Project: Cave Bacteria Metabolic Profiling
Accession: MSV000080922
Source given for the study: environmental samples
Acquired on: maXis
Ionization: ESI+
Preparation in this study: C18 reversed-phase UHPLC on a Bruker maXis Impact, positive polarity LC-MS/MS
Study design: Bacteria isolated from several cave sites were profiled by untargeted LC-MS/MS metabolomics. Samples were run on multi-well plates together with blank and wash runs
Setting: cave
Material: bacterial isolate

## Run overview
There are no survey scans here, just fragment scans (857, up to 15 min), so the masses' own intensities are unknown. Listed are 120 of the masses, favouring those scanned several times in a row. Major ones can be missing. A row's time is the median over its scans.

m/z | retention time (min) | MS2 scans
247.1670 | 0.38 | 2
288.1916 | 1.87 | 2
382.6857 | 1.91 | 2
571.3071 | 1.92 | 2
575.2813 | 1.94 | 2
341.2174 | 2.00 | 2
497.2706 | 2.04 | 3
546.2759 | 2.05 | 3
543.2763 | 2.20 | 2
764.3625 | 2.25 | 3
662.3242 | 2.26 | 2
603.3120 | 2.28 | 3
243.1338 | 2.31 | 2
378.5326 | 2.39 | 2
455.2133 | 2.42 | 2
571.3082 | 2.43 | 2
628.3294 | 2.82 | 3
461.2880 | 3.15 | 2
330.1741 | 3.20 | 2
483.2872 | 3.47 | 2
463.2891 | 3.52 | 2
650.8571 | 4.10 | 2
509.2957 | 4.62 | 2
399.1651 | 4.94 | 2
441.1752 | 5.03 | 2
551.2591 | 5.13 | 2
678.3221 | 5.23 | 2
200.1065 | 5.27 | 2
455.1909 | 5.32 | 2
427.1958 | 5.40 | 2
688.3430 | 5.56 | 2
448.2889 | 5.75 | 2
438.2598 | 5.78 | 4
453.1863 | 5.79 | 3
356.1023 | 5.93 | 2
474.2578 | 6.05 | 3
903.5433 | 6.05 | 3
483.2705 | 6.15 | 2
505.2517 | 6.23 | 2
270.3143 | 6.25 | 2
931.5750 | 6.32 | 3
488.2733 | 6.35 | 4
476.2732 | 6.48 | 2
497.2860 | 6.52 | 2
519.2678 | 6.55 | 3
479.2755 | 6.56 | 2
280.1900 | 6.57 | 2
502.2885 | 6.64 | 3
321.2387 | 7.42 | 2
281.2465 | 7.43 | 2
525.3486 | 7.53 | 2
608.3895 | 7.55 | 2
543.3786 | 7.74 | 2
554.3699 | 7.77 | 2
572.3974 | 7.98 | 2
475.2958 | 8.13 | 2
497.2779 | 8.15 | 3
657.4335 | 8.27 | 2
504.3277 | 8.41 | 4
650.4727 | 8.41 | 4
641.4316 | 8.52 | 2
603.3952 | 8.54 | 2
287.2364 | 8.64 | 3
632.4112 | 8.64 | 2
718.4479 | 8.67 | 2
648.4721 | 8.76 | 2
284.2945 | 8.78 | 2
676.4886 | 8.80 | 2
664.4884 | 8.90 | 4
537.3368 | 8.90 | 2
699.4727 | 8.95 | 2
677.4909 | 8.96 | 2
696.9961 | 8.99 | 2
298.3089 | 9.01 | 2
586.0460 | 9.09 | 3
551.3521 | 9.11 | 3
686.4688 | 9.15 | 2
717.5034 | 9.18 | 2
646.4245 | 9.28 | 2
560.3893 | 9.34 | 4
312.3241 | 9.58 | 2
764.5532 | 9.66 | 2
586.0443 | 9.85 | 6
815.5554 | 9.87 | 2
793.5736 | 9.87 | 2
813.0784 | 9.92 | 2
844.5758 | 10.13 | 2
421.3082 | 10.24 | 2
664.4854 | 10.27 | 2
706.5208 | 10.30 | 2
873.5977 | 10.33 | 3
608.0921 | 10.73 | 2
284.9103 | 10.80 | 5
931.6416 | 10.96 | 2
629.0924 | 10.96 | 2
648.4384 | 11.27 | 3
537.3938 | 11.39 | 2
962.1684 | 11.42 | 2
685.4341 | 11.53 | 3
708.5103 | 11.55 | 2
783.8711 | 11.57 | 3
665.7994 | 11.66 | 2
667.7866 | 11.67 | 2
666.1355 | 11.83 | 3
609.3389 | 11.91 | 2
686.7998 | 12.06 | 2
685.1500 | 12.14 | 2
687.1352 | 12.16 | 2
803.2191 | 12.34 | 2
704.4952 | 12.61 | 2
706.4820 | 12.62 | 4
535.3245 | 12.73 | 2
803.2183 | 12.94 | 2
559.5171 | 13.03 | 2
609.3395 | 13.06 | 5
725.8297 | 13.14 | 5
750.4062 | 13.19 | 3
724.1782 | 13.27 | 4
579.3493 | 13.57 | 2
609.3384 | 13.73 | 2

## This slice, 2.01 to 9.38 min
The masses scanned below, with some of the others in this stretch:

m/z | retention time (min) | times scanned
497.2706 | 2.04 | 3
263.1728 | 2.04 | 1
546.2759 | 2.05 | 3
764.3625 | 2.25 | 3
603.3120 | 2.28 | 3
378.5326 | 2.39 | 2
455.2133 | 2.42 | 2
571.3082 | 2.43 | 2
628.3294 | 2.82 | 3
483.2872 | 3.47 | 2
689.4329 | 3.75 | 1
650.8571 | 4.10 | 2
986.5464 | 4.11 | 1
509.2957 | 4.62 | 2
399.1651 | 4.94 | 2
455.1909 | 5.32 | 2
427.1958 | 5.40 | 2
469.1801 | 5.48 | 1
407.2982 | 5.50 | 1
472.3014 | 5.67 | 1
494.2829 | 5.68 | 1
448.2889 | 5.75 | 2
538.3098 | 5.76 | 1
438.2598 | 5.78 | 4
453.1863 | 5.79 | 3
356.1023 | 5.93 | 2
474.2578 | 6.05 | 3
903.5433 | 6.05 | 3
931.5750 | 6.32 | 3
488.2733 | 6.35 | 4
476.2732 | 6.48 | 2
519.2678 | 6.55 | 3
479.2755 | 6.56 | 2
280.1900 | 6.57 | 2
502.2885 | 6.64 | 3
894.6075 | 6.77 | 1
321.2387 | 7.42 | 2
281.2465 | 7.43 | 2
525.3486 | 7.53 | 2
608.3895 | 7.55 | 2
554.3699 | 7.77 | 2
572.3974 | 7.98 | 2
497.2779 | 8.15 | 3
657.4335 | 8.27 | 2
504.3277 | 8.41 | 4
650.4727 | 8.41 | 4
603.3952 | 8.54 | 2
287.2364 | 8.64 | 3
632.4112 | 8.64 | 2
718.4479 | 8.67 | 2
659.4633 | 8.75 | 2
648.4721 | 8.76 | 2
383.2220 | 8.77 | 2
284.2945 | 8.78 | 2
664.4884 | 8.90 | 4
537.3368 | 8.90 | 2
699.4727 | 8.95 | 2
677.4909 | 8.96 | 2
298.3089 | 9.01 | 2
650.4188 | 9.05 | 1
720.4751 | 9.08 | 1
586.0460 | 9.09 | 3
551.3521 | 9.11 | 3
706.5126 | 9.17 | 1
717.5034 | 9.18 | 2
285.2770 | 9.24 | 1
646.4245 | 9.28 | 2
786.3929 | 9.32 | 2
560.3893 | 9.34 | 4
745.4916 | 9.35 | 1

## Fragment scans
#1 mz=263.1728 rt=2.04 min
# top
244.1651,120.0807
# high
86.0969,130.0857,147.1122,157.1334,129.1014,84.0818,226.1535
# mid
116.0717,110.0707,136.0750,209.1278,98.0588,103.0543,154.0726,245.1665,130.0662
Fragments with one fitting formula: 116.0717 C5H10NO2+, 86.0969 C5H12N+, 84.0818 C5H10N+. Commonly read as 86.0969 (leucine or isoleucine immonium), 84.0818 (lysine or pipecolate immonium), though other structures fit. No confident formula. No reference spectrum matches.

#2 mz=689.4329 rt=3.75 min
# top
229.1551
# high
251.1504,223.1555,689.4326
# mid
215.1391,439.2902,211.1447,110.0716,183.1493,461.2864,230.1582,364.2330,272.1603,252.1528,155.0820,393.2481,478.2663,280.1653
Tentatively CC(C)CC(N)C(=O)NC(Cc1cnc[nH]1)C(=O)NC(CC(C)C)C(=O)N1CCCC1C(=O)NC(CC(C)C)C(=O)N1CCCC1C(=O)O or a related isomer (C34H56N8O7, [M+H]+). (p = 0.51)

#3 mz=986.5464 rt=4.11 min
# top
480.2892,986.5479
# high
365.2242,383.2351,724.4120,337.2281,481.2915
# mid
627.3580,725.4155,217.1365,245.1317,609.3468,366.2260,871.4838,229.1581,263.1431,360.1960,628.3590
C51H72N9O11+; most likely C51H71N9O11 as [M+H]+. No structure assigned. (p = 0.80). Class: Carboxylic acids and derivatives. A better scan would help confirm this.
Possible structures for C51H71N9O11 [M+H]+ (probability): CCC(C)C(NC(=O)C1CCCN1C(=O)CNC(=O)C1CCCN1C(=O)C(Cc1ccccc1)NC(=O)C1CCCN1C(=O)C(Cc1ccc(O)cc1)NC(=O)C(N)C(C)C)C(=O)N1CCCC1C(=O)O (0.38) | none of these (0.62)

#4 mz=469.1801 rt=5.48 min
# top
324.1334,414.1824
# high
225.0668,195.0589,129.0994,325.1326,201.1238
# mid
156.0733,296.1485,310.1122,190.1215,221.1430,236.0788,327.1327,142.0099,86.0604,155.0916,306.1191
Fragments with one fitting formula: 86.0604 C4H8NO+. No confident formula. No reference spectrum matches.

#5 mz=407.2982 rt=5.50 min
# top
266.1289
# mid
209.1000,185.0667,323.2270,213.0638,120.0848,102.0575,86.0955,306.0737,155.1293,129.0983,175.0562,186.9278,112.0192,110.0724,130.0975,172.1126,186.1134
Fragments with one fitting formula: 86.0955 C5H12N+. No confident formula. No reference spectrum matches.

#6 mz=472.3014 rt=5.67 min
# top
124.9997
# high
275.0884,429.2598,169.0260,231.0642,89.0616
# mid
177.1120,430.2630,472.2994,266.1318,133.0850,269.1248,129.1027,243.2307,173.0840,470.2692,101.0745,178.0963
Fragments with one fitting formula: 89.0616 C4H9O2+. Commonly read as 89.0616 (polyethylene glycol unit), though other structures fit. No confident formula. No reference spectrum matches.

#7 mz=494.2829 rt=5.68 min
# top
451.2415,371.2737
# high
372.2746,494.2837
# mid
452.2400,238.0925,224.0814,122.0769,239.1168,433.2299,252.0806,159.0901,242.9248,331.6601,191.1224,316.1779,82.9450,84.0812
Mass differences fit C3H6 to 452.2400. Fragments with one fitting formula: 84.0812 C5H10N+. No confident formula. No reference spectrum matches.

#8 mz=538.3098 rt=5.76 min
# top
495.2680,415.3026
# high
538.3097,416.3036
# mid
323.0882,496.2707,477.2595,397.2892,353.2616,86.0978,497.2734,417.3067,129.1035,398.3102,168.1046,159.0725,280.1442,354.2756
Mass differences fit C2H8NO4P to 397.2892. Fragments with one fitting formula: 86.0978 C5H12N+. No confident formula. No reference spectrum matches.

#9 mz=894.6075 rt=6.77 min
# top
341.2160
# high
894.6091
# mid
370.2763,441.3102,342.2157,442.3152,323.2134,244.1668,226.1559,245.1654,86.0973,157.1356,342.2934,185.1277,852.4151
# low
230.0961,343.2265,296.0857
Fragments with one fitting formula: 157.1356 C8H17N2O+, 86.0973 C5H12N+. No confident formula. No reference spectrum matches.

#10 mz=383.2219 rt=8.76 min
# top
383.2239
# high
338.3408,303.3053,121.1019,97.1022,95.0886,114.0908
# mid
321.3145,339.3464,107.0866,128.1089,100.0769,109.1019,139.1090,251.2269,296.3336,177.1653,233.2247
Fragments with one fitting formula: 128.1089 C7H14NO+, 121.1019 C9H13+, 109.1019 C8H13+, 107.0866 C8H11+, 97.1022 C7H13+. No confident formula. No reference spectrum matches.

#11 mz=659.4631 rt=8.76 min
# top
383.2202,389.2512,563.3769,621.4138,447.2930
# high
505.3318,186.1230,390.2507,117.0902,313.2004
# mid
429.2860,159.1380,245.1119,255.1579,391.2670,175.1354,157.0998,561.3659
Ion formula probably C36H68O8P+. Another ion of the same compound would help confirm this. (p = 0.87)

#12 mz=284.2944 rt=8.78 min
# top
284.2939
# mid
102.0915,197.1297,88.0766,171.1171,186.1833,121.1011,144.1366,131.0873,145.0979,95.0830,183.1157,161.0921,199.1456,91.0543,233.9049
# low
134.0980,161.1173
Ion formula probably C18H38NO+.

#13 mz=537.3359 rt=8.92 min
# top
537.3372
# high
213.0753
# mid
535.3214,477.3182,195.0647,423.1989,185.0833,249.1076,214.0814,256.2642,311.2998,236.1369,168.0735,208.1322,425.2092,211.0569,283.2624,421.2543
Mass differences fit C2H4O2 to 477.3182. Formula candidates: C29H49N2O5S+ 0.10. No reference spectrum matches.

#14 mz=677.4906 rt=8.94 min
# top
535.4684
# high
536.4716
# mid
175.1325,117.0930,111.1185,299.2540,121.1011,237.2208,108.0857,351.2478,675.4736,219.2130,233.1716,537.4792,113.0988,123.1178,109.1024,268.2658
Fragments with one fitting formula: 123.1178 C9H15+, 111.1185 C8H15+, 109.1024 C8H13+. No confident formula. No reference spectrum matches.

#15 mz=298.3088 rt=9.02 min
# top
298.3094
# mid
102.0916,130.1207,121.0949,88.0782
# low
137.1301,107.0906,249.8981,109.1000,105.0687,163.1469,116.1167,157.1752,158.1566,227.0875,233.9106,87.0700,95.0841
Ion formula probably C19H40NO+. A better scan would help confirm this.

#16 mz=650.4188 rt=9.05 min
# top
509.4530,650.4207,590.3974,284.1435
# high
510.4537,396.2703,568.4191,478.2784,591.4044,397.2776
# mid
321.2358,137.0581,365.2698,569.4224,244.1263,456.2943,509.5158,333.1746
Mass differences fit C2H4O2 to 590.3974. Ion formula probably C34H61NNaO9+. A better scan would help confirm this. (p = 0.72)

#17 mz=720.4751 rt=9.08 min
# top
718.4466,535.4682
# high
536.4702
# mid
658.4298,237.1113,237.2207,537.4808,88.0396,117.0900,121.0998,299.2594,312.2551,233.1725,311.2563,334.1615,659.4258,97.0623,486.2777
Ion formula probably C37H71NO10P+. (p = 0.58)

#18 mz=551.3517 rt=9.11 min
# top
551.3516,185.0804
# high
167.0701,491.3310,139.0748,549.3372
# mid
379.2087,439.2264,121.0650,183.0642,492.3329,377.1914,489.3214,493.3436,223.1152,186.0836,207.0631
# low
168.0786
Mass differences fit C2H4O2 to 491.3310. C29H52NaO8+; most likely C29H52O8 as [M+Na]+. No structure assigned. (p = 0.82)

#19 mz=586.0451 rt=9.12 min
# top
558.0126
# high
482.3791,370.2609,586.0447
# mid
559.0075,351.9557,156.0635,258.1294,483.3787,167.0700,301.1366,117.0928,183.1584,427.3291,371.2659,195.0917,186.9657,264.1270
Mass differences fit C2H4 to 558.0126. Fragments with one fitting formula: 117.0928 C6H13O2+. No confident formula. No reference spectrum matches.

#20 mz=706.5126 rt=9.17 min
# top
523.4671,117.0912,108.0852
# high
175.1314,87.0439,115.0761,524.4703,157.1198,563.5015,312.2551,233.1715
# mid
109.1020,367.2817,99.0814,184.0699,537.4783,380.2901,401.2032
Fragments with one fitting formula: 109.1020 C8H13+, 87.0439 C4H7O2+. No confident formula. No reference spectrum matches.

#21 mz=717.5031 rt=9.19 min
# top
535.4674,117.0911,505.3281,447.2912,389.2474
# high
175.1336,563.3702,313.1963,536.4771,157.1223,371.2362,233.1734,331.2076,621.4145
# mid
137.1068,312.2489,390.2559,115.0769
Ion formula probably C39H74O9P+. A better scan would help confirm this. (p = 0.70).
Possible structures for C39H73O9P [M+H]+ (probability): CCCCCCC=CCCCCCCCCCC(=O)OC(COC(=O)CCCCCCCC=CCCCCCC)COP(=O)(O)OCCO (0.13) | Phosphatidyl ethanol, CCCCCCC=CCCCCCCCC(=O)OC(COC(=O)CCCCCCCC=CCCCCCCCC)COP(=O)(O)OCCO (0.08) | none of these (0.79)

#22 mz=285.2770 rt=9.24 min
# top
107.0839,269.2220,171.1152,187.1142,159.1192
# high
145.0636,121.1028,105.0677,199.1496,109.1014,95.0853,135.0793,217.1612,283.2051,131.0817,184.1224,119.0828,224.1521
Ion formula probably C18H37O2+. A better scan would help confirm this. Some main peaks are unassigned, so the spectrum may be mixed.

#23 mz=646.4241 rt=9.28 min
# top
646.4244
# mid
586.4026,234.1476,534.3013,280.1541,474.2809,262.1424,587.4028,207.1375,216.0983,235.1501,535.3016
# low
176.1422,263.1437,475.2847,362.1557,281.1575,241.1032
Mass differences fit C2H4O2 to 586.4026. Ion formula probably C35H61NNaO8+. A better scan would help confirm this. (p = 0.63)

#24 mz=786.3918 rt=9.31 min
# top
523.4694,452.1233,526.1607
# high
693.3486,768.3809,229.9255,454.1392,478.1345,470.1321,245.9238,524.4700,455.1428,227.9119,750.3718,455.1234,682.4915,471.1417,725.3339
Mass differences fit H2O to 768.3809, 2 H2O to 750.3718. No confident formula. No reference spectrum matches.

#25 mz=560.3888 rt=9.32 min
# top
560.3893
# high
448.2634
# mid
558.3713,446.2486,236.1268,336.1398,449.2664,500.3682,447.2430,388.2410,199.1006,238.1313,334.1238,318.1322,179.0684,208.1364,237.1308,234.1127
Mass differences fit C2H4O2 to 500.3682. C31H55NNaO6+; most likely C31H55NO6 as [M+Na]+. No structure assigned. A better scan would help confirm this. (p = 0.76)

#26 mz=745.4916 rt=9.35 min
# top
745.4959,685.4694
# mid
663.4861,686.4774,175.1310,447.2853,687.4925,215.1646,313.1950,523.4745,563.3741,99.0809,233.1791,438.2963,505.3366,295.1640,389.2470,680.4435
Mass differences fit C2H4O2 to 685.4694. Ion formula probably C38H75NaO10P+. A better scan would help confirm this. (p = 0.68)

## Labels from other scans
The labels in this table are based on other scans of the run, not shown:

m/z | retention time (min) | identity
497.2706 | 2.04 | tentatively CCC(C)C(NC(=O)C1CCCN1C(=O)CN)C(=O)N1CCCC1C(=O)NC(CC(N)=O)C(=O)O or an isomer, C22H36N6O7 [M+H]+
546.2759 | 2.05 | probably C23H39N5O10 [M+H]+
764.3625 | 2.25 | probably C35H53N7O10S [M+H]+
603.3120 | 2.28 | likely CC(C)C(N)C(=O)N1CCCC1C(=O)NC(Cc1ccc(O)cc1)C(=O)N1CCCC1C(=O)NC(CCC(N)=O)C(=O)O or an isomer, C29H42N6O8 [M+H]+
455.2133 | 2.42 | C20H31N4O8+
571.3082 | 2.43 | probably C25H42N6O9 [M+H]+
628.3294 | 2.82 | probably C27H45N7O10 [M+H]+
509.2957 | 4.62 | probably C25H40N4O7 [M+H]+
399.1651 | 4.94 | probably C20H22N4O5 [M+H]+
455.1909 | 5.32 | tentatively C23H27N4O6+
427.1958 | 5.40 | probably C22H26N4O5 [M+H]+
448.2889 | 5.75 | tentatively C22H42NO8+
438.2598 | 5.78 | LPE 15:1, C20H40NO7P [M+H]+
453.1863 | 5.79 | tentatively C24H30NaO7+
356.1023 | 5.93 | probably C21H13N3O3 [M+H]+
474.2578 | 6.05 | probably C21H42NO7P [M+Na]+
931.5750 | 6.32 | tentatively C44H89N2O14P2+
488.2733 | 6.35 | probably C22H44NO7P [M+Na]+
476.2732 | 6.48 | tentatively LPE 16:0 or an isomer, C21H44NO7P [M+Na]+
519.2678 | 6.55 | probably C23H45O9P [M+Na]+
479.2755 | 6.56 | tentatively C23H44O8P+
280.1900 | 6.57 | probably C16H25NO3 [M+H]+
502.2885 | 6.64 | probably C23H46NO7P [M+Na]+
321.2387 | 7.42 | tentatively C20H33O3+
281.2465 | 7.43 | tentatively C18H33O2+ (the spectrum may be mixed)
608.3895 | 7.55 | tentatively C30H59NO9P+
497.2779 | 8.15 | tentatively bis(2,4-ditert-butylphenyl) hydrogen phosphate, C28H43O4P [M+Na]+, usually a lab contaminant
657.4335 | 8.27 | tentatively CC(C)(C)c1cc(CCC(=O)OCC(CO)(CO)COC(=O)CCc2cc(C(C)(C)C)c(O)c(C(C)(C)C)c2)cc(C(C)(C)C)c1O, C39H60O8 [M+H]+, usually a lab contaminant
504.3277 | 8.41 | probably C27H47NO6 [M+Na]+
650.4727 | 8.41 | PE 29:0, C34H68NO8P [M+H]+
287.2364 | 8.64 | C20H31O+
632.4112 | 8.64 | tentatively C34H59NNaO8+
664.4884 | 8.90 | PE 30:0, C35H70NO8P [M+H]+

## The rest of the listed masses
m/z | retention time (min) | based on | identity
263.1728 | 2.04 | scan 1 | unknown
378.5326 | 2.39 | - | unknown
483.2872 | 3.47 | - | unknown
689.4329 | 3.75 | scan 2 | tentatively CC(C)CC(N)C(=O)NC(Cc1cnc[nH]1)C(=O)NC(CC(C)C)C(=O)N1CCCC1C(=O)NC(CC(C)C)C(=O)N1CCCC1C(=O)O or an isomer, C34H56N8O7 [M+H]+
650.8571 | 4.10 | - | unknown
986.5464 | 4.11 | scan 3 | probably C51H71N9O11 [M+H]+
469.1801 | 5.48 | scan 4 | unknown
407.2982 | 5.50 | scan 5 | unknown
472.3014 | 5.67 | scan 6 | unknown
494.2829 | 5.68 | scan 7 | unknown
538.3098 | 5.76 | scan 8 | unknown
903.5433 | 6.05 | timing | probably [2M+H]+ of the molecule that gives 474.2578 (C21H42NO7P)
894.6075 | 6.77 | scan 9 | unknown
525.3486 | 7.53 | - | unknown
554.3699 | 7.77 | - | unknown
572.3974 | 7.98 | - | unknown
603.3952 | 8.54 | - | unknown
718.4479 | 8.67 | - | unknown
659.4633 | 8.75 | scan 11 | tentatively C36H68O8P+
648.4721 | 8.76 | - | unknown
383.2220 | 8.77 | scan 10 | unknown
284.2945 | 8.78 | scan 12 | tentatively C18H38NO+
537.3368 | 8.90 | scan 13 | unknown
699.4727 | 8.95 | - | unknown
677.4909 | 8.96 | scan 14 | unknown
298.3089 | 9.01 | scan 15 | tentatively C19H40NO+
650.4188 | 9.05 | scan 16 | tentatively C34H61NNaO9+
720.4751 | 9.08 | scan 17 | tentatively C37H71NO10P+
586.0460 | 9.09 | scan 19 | unknown
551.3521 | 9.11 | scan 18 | probably C29H52O8 [M+Na]+
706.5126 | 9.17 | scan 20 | unknown
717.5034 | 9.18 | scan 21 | tentatively C39H74O9P+
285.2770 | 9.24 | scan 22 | tentatively C18H37O2+ (the spectrum may be mixed)
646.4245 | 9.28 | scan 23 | tentatively C35H61NNaO8+
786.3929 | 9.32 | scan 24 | unknown
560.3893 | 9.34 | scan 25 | probably C31H55NO6 [M+Na]+
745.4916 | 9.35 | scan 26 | tentatively C38H75NaO10P+

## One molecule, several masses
- At 6.05 min, 2 masses probably come from one molecule, C21H42NO7P: 474.2578 [M+Na]+ and 903.5433 [2M+H]+.